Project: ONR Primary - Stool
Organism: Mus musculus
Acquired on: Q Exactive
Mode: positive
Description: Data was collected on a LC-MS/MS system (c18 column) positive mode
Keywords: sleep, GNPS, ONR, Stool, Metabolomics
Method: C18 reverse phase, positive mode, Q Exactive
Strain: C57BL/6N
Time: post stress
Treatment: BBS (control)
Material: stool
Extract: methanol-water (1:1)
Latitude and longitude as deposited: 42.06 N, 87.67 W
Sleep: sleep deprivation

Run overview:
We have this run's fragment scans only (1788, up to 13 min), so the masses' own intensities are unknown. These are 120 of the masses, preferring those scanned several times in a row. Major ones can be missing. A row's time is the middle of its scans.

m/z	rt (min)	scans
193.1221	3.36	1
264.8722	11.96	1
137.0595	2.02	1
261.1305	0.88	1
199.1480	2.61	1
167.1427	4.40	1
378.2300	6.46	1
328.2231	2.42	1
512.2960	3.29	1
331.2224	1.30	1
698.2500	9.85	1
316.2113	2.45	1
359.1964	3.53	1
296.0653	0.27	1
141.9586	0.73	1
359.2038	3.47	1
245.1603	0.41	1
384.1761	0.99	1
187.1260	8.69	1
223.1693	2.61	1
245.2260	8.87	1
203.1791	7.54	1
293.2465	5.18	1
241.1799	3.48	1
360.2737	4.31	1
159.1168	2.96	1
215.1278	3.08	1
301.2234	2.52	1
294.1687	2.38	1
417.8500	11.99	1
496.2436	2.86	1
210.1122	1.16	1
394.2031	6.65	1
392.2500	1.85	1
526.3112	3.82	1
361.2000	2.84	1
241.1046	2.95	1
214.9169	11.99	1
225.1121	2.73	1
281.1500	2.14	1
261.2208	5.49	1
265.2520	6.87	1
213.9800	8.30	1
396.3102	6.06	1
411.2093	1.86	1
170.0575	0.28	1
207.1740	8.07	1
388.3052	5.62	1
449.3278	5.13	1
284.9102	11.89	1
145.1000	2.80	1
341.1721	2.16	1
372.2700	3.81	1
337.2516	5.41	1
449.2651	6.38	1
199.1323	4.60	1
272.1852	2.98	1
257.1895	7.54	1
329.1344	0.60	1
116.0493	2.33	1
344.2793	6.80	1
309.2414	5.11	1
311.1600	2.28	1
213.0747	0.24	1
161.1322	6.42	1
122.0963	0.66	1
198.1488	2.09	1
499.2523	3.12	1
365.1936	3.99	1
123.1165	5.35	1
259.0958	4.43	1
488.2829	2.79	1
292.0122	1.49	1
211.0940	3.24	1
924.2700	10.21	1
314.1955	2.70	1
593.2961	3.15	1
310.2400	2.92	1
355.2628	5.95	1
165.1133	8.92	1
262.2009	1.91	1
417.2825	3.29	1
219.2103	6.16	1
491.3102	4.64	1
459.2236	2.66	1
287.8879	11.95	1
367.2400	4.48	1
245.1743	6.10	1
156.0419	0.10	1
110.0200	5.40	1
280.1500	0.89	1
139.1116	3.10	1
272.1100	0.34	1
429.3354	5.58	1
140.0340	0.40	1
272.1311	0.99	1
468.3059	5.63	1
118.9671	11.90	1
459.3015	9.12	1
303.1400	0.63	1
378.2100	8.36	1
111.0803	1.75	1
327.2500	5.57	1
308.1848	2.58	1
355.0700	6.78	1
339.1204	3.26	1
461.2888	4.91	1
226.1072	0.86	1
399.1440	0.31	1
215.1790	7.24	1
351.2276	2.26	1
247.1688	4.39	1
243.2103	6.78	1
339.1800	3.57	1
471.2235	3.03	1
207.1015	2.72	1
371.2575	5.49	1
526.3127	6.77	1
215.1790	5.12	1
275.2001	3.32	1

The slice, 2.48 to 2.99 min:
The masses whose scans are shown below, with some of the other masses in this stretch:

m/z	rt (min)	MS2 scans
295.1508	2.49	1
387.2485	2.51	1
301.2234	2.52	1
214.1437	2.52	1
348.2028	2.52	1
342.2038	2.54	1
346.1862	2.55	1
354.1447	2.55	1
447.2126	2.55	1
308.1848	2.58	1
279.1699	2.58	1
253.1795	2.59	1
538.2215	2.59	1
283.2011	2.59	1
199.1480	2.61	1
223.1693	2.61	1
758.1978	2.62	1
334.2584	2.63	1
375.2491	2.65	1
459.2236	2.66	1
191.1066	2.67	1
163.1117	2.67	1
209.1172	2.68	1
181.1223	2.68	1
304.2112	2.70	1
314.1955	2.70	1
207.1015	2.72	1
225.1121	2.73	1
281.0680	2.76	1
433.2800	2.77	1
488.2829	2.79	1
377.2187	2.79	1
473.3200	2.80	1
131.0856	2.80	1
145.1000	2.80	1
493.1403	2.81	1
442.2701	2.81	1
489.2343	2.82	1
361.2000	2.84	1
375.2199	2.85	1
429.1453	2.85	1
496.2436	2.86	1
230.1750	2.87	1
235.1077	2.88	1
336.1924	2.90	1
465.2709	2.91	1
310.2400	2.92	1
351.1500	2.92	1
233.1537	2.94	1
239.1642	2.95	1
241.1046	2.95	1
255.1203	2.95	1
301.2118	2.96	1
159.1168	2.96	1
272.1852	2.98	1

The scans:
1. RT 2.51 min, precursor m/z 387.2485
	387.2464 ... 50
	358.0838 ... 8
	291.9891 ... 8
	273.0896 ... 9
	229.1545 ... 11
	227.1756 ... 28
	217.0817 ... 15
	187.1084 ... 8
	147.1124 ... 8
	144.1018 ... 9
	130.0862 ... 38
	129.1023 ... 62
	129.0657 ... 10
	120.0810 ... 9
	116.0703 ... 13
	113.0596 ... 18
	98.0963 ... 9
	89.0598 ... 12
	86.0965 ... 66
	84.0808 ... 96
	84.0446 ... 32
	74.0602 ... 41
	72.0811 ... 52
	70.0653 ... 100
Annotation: Ranked ion formulas (unconfirmed): C19H35N2O6+ 0.66. Top candidate: [M+H]+ of C19H34N2O6. Under C19H35N2O6+: fragments: 229.1545 C11H21N2O3+, 227.1756 C12H23N2O2+, 217.0817 C8H13N2O5+, 187.1084 C8H15N2O3+, 147.1124 C6H15N2O2+, 144.1018 C7H14NO2+, 130.0862 C6H12NO2+, 129.1023 C6H13N2O+, 129.0657 C5H9N2O2+, 120.0810 C8H10N+, 116.0703 C5H10NO2+, 113.0596 C6H9O2+, 98.0963 C6H12N+, 89.0598 C4H9O2+, 86.0965 C5H12N+, 84.0808 C5H10N+, 84.0446 C4H6NO+, 74.0602 C3H8NO+, 72.0811 C4H10N+, 70.0653 C4H8N+.

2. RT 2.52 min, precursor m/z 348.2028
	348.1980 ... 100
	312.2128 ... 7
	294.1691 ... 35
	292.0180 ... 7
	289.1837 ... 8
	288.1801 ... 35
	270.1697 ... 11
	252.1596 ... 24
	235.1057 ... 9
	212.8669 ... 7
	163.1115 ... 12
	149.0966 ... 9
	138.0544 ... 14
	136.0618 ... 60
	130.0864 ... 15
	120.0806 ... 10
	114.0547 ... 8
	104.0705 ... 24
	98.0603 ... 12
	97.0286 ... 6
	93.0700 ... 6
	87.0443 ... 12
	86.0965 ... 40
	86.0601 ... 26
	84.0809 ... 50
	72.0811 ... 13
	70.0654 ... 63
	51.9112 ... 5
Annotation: By mass alone: 163.1115 C11H15O+, 138.0544 C7H8NO2+, 136.0618 C5H6N5+, 130.0864 C6H12NO2+, 120.0806 C8H10N+, 114.0547 C5H8NO2+, 104.0705 C4H10NO2+, 98.0603 C5H8NO+, 97.0286 C5H5O2+, 93.0700 C7H9+, 87.0443 C4H7O2+, 86.0965 C5H12N+, 86.0601 C4H8NO+, 84.0809 C5H10N+, 72.0811 C4H10N+, 70.0654 C4H8N+.

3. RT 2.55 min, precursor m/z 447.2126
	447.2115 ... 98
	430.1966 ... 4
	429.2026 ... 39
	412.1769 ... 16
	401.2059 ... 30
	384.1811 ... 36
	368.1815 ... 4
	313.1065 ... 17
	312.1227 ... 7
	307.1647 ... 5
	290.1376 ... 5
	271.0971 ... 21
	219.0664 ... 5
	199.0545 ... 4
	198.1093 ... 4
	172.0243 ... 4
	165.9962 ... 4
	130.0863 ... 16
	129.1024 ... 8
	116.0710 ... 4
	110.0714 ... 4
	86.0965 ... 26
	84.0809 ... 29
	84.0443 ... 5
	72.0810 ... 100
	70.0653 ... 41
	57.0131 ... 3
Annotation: Ranked ion formulas (unconfirmed): C23H31N2O7+ 0.75. Top candidate: [M+H]+ of C23H30N2O7. Under C23H31N2O7+: fragments: 429.2026 C23H29N2O6+, 401.2059 C22H29N2O5+, 384.1811 C22H26NO5+, 313.1065 C18H17O5+, 312.1227 C18H18NO4+, 307.1647 C16H23N2O4+, 290.1376 C16H20NO4+, 271.0971 C16H15O4+, 172.0243 C6H6NO5+, 130.0863 C6H12NO2+, 129.1024 C6H13N2O+, 116.0710 C5H10NO2+, 86.0965 C5H12N+, 84.0809 C5H10N+, 84.0443 C4H6NO+, 72.0810 C4H10N+, 70.0653 C4H8N+. Precursor loses H2O to 429.2026, H2O + NH3 to 412.1769.

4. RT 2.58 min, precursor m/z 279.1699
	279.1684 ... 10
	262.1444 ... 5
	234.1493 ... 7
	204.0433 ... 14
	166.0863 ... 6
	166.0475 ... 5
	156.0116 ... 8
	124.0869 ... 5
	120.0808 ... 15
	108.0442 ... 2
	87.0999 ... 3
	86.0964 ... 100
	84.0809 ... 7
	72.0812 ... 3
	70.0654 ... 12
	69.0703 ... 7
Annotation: Likely formula C15H22N2O3 ([M+H]+, ion C15H23N2O3+). Estimated probability 0.95.
Fragment ions: 279.1684: precursor; 262.1444: C15H20NO3+; 234.1493: C14H20NO2+; 166.0863: C9H12NO2+; 120.0808: C8H10N+; 86.0964: C5H12N+; 84.0809: C5H10N+; 70.0654: C4H8N+; 69.0703: C5H9+
Chance of each structure for C15H22N2O3 [M+H]+: 0.16 H-Ile-Phe, CCC(C)C(N)C(=O)NC(Cc1ccccc1)C(=O)O; 0.12 H-Leu-Phe-OH, CC(C)CC(N)C(=O)NC(Cc1ccccc1)C(=O)O; 0.72 other

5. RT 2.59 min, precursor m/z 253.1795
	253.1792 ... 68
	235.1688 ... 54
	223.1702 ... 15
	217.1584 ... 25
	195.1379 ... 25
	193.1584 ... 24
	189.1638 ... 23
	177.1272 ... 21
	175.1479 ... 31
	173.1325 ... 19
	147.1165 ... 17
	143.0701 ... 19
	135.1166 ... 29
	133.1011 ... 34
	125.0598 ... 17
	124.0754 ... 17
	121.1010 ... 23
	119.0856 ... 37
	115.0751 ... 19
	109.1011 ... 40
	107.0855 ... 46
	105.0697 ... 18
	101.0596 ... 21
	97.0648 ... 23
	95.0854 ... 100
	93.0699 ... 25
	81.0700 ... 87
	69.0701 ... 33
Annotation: Likely formula C15H24O3 ([M+H]+, ion C15H25O3+). Estimated probability 0.73.
Fragment ions: 253.1792: precursor; 235.1688: C15H23O2+; 217.1584: C15H21O+; 195.1379: C12H19O2+; 193.1584: C13H21O+; 189.1638: C14H21+; 177.1272: C12H17O+; 175.1479: C13H19+; 173.1325: C13H17+; 147.1165: C11H15+; 143.0701: C7H11O3+; 135.1166: C10H15+; 133.1011: C10H13+; 125.0598: C7H9O2+; 121.1010: C9H13+; 119.0856: C9H11+; 115.0751: C6H11O2+; 109.1011: C8H13+; 107.0855: C8H11+; 105.0697: C8H9+; 101.0596: C5H9O2+; 97.0648: C6H9O+; 95.0854: C7H11+; 93.0699: C7H9+; 81.0700: C6H9+; 69.0701: C5H9+

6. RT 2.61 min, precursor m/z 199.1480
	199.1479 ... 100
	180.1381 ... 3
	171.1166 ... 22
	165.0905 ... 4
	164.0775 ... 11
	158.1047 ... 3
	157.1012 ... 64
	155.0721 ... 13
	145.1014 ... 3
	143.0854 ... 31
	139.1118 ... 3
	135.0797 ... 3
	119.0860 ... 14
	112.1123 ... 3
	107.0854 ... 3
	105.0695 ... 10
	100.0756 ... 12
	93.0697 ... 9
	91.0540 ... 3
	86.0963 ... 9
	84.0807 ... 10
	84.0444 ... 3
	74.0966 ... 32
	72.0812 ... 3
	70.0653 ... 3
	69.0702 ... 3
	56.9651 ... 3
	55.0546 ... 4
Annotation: Precursor loses C2H4 to 171.1166, C3H6 to 157.1012, C4H8 to 143.0854. By mass alone: 171.1166 C13H15+, 157.1012 C12H13+, 143.0854 C11H11+, 119.0860 C9H11+, 105.0695 C8H9+, 93.0697 C7H9+, 55.0546 C4H7+.

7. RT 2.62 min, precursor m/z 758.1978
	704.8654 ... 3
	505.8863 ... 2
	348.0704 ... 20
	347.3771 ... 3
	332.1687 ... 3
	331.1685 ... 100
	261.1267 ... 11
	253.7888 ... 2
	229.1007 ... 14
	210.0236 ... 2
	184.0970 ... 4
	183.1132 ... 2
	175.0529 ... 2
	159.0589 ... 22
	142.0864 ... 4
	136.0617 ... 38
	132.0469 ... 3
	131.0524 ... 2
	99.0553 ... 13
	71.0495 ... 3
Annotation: Composition C25H42N7O14P2S+; not identified further. Estimated probability 0.94.
Fragment ions: 159.0589: C6H11N2OS+; 136.0617: C5H6N5+; 99.0553: C4H7N2O+

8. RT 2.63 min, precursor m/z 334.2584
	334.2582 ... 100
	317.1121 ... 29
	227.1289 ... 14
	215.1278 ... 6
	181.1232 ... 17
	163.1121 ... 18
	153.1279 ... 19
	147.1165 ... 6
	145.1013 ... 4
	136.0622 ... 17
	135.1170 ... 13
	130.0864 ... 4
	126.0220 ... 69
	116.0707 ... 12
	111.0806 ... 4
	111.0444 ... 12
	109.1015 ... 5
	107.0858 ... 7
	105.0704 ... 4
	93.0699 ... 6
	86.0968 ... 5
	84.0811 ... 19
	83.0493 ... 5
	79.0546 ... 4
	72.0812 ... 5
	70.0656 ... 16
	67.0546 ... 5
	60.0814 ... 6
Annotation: By mass alone: 145.1013 C11H13+, 135.1170 C10H15+, 130.0864 C6H12NO2+, 116.0707 C5H10NO2+, 111.0806 C7H11O+, 111.0444 C6H7O2+, 109.1015 C8H13+, 107.0858 C8H11+, 93.0699 C7H9+, 86.0968 C5H12N+, 84.0811 C5H10N+, 83.0493 C5H7O+, 79.0546 C6H7+, 72.0812 C4H10N+, 70.0656 C4H8N+, 67.0546 C5H7+.

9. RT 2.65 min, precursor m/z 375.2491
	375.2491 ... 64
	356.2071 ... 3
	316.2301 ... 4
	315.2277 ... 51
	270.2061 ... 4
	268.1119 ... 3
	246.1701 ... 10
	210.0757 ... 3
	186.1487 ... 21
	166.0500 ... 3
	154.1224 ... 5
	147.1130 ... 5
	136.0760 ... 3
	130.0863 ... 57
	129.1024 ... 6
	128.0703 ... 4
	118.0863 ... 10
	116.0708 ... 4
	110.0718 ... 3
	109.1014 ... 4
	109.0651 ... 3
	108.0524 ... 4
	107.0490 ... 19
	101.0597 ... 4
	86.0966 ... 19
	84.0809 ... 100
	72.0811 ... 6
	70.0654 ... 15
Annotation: Ranked ion formulas (unconfirmed): C18H35N2O6+ 0.17. Precursor loses C2H4O2 to 315.2277. By mass alone: 130.0863 C6H12NO2+, 129.1024 C6H13N2O+, 118.0863 C5H12NO2+, 107.0490 C7H7O+, 86.0966 C5H12N+, 84.0809 C5H10N+, 72.0811 C4H10N+, 70.0654 C4H8N+.

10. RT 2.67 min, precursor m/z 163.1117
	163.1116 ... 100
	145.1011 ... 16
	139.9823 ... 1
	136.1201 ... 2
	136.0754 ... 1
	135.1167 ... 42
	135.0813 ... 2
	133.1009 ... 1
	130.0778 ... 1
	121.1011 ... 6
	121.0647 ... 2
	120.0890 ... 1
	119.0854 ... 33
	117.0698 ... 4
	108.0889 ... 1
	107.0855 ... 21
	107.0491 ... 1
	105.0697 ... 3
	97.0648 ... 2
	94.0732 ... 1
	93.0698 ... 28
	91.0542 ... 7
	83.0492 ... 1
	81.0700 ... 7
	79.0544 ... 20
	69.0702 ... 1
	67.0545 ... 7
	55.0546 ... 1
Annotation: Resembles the [M+H-H2O]+ spectrum of 3-(2-methylpropyl)-3a,4,5,6-tetrahydro-2-benzofuran-1(3h)-one (CC(C)CC1OC(=O)C2=CCCCC21, m/z 177.1274); the precursor differs by -CH2. That gives C11H15O+. The formula is firmer than the structure.
Fragment ions: 163.1116: precursor; 145.1011: C11H13+; 135.1167: C10H15+; 135.0813: C9H11O+; 133.1009: C10H13+; 121.1011: C9H13+; 121.0647: C8H9O+; 119.0854: C9H11+; 117.0698: C9H9+; 107.0855: C8H11+; 107.0491: C7H7O+; 105.0697: C8H9+; 97.0648: C6H9O+; 93.0698: C7H9+; 91.0542: C7H7+; 83.0492: C5H7O+; 81.0700: C6H9+; 79.0544: C6H7+; 69.0702: C5H9+; 67.0545: C5H7+; 55.0546: C4H7+

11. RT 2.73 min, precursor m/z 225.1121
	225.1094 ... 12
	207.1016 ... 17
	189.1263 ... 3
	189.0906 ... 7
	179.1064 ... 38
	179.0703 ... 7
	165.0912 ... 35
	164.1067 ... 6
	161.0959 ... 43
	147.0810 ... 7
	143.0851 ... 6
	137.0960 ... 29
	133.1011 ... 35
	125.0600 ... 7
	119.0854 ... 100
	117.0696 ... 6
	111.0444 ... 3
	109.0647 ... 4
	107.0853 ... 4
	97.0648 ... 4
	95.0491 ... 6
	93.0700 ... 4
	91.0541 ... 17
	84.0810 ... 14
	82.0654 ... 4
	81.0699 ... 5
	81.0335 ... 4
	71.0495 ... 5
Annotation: Formula only (level 4): C12H16O4, [M+H]+.
Fragment ions: 225.1094: precursor; 207.1016: C12H15O3+; 189.0906: C12H13O2+; 179.1064: C11H15O2+; 179.0703: C10H11O3+; 165.0912: C10H13O2+; 161.0959: C11H13O+; 147.0810: C10H11O+; 143.0851: C11H11+; 137.0960: C9H13O+; 133.1011: C10H13+; 125.0600: C7H9O2+; 119.0854: C9H11+; 117.0696: C9H9+; 107.0853: C8H11+; 95.0491: C6H7O+; 93.0700: C7H9+; 91.0541: C7H7+; 81.0699: C6H9+; 71.0495: C4H7O+

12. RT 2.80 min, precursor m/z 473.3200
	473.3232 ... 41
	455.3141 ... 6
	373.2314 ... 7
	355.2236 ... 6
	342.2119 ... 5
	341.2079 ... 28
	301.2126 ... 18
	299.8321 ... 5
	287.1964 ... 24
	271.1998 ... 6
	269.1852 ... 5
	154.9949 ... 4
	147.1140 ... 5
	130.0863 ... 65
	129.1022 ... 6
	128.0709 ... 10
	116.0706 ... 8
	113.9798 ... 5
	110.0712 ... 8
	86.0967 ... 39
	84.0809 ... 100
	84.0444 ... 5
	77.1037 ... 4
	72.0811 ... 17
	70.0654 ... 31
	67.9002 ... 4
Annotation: Best ion formula, uncertain: C24H45N2O7+. Estimated probability 0.53.
Fragment ions: 473.3232: precursor; 373.2314: C18H33N2O6+; 355.2236: C18H31N2O5+; 341.2079: C17H29N2O5+; 301.2126: C15H29N2O4+; 287.1964: C14H27N2O4+; 269.1852: C14H25N2O3+; 130.0863: C6H12NO2+; 129.1022: C6H13N2O+; 128.0709: C6H10NO2+; 116.0706: C5H10NO2+; 86.0967: C5H12N+; 84.0809: C5H10N+; 84.0444: C4H6NO+; 72.0811: C4H10N+; 70.0654: C4H8N+

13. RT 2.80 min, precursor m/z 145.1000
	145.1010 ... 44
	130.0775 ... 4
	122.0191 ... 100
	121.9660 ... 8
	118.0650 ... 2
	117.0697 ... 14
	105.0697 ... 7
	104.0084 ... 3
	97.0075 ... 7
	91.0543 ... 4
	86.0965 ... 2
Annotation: Composition C11H13+; not identified further. Some main peaks are unassigned, so the spectrum may be mixed.

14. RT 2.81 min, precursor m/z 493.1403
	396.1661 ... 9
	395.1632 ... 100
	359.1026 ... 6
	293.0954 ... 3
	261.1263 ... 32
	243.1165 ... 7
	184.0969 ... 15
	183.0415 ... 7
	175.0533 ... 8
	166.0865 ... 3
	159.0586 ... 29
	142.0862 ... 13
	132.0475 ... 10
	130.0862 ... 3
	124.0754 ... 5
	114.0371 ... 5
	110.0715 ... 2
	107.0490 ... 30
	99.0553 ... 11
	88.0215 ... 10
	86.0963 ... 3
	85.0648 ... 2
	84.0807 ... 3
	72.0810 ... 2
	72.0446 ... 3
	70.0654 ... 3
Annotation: Likely formula C19H29N2O9PS ([M+H]+, ion C19H30N2O9PS+). Estimated probability 0.90. Class: Carboxylic acids and derivatives.
Fragment ions: 395.1632: C19H27N2O5S+; 359.1026: C11H24N2O7PS+; 184.0969: C9H14NO3+; 183.0415: C5H12O5P+; 159.0586: C6H11N2OS+; 142.0862: C7H12NO2+; 132.0475: C5H10NOS+; 124.0754: C7H10NO+; 114.0371: C5H8NS+; 107.0490: C7H7O+; 99.0553: C4H7N2O+; 88.0215: C3H6NS+
Chance of each structure for C19H29N2O9PS [M+H]+: 0.19 CC(C)(COP(=O)(O)O)C(O)C(=O)NCCC(=O)NCCSC(=O)Cc1ccc(O)cc1 (in silico); 0.81 other

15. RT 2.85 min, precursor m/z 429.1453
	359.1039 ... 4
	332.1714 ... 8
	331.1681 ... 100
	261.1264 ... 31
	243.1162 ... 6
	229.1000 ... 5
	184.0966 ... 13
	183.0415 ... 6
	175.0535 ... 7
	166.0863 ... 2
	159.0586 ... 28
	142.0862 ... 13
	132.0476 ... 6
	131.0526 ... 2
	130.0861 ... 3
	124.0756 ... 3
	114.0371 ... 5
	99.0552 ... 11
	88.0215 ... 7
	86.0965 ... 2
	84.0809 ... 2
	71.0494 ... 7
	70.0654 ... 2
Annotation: Likely formula C15H29N2O8PS ([M+H]+, ion C15H30N2O8PS+). Estimated probability 0.96. Class: Carboxylic acids and derivatives.
Fragment ions: 359.1039: C11H24N2O7PS+; 331.1681: C15H27N2O4S+; 261.1264: C11H21N2O3S+; 243.1162: C11H19N2O2S+; 229.1000: C10H17N2O2S+; 184.0966: C9H14NO3+; 183.0415: C5H12O5P+; 159.0586: C6H11N2OS+; 142.0862: C7H12NO2+; 132.0476: C5H10NOS+; 114.0371: C5H8NS+; 99.0552: C4H7N2O+; 88.0215: C3H6NS+; 71.0494: C4H7O+
Chance of each structure for C15H29N2O8PS [M+H]+: 0.48 butanoyl-4'-phosphopantetheine, CCCC(=O)SCCNC(=O)CCNC(=O)C(O)C(C)(C)COP(=O)(O)O; 0.52 other

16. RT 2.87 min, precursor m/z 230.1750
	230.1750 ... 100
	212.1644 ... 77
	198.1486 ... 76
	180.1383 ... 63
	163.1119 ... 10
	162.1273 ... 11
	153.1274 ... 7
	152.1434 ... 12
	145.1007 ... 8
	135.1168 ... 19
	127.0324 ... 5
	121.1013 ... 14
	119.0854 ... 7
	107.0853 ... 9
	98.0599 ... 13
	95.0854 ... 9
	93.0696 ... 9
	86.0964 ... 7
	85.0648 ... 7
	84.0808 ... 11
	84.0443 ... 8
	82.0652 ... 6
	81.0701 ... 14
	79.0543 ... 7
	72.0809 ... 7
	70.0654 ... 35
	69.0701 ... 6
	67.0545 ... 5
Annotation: Composition C12H24NO3+; not identified further. Estimated probability 0.98.
Fragment ions: 230.1750: precursor; 212.1644: C12H22NO2+; 198.1486: C11H20NO2+; 180.1383: C11H18NO+; 163.1119: C11H15O+; 162.1273: C11H16N+; 153.1274: C10H17O+; 152.1434: C10H18N+; 145.1007: C11H13+; 135.1168: C10H15+; 121.1013: C9H13+; 119.0854: C9H11+; 107.0853: C8H11+; 98.0599: C5H8NO+; 95.0854: C7H11+; 93.0696: C7H9+; 86.0964: C5H12N+; 85.0648: C5H9O+; 84.0808: C5H10N+; 84.0443: C4H6NO+; 82.0652: C5H8N+; 81.0701: C6H9+; 79.0543: C6H7+; 72.0809: C4H10N+; 70.0654: C4H8N+; 69.0701: C5H9+; 67.0545: C5H7+

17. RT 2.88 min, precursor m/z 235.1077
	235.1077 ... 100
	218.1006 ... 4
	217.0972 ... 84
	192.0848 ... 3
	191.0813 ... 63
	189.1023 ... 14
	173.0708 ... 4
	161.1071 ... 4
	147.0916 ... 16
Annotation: Composition C12H15N2O3+; not identified further. Estimated probability 1.00.
Fragment ions: 235.1077: precursor; 217.0972: C12H13N2O2+; 191.0813: C10H11N2O2+; 189.1023: C11H13N2O+; 173.0708: C10H9N2O+; 161.1071: C10H13N2+; 147.0916: C9H11N2+

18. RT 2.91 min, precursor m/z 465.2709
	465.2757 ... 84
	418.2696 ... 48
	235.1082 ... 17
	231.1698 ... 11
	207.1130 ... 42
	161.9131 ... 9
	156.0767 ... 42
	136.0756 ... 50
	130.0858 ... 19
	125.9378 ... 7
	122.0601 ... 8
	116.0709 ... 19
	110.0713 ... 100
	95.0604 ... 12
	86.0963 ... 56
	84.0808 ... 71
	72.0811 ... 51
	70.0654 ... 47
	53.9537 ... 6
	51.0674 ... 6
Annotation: By mass alone: 156.0767 C6H10N3O2+, 136.0756 C8H10NO+, 130.0858 C6H12NO2+, 122.0601 C7H8NO+, 116.0709 C5H10NO2+, 110.0713 C5H8N3+, 95.0604 C5H7N2+, 86.0963 C5H12N+, 84.0808 C5H10N+, 72.0811 C4H10N+, 70.0654 C4H8N+.

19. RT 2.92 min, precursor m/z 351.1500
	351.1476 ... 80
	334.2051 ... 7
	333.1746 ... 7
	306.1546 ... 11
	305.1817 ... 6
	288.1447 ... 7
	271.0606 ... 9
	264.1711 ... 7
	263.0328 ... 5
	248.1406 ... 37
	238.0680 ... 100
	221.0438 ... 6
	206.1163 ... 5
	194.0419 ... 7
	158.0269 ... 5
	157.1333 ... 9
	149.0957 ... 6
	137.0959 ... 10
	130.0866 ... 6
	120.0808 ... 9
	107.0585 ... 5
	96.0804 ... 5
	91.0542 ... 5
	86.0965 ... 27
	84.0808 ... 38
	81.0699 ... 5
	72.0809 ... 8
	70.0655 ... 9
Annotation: By mass alone: 157.1333 C8H17N2O+, 149.0957 C10H13O+, 137.0959 C9H13O+, 130.0866 C6H12NO2+, 120.0808 C8H10N+, 96.0804 C6H10N+, 91.0542 C7H7+, 86.0965 C5H12N+, 84.0808 C5H10N+, 81.0699 C6H9+, 72.0809 C4H10N+, 70.0655 C4H8N+.

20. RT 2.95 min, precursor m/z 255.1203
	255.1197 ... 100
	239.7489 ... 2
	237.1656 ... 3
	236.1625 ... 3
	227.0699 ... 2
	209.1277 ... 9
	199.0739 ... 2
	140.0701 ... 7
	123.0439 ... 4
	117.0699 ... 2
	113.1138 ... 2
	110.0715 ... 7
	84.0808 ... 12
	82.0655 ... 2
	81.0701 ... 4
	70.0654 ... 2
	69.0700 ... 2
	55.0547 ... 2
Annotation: By mass alone: 117.0699 C9H9+, 110.0715 C5H8N3+, 84.0808 C5H10N+, 82.0655 C5H8N+, 81.0701 C6H9+, 70.0654 C4H8N+, 69.0700 C5H9+, 55.0547 C4H7+.

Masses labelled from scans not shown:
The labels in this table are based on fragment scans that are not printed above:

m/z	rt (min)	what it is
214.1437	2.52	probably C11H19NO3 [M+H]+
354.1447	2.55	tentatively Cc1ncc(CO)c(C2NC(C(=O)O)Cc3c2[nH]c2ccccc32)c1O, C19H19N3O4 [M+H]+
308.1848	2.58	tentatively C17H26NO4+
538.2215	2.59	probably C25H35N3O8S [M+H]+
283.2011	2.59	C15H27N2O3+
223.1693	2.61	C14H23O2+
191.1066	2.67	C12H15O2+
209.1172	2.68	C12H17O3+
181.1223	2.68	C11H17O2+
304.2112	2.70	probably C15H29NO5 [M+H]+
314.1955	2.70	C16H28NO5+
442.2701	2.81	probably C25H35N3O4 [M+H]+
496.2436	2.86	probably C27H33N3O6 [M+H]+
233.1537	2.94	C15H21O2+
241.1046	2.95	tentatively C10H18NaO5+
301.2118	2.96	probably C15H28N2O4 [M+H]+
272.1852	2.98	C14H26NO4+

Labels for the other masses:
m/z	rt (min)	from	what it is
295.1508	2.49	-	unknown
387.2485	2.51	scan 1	unknown
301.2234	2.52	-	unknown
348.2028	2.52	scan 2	unknown
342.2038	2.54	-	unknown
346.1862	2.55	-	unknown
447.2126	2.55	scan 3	unknown
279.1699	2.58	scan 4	probably C15H22N2O3 [M+H]+
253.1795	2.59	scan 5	probably C15H24O3 [M+H]+
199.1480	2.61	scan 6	unknown
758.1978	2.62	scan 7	C25H42N7O14P2S+
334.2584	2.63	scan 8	unknown
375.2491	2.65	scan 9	unknown
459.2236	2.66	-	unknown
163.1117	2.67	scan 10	C11H15O+
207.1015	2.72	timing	probably [M+H-H2O]+ of the molecule that gives 225.1121 (C12H16O4)
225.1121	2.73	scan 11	probably C12H16O4 [M+H]+
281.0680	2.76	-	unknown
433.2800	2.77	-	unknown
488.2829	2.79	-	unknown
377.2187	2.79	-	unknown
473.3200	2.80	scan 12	tentatively C24H45N2O7+
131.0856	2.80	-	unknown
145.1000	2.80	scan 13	probably C11H13+ (the spectrum may be mixed)
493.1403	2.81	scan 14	probably C19H29N2O9PS [M+H]+
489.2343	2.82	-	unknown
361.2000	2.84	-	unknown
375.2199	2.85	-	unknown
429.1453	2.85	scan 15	probably C15H29N2O8PS [M+H]+
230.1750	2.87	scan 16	C12H24NO3+
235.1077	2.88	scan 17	C12H15N2O3+
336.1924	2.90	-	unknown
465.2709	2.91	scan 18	unknown
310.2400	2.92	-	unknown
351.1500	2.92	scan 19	unknown
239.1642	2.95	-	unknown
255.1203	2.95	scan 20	unknown
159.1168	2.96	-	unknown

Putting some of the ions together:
- At 2.73 min, 2 masses probably come from one molecule, C12H16O4: 225.1121 [M+H]+ and 207.1015 [M+H-H2O]+.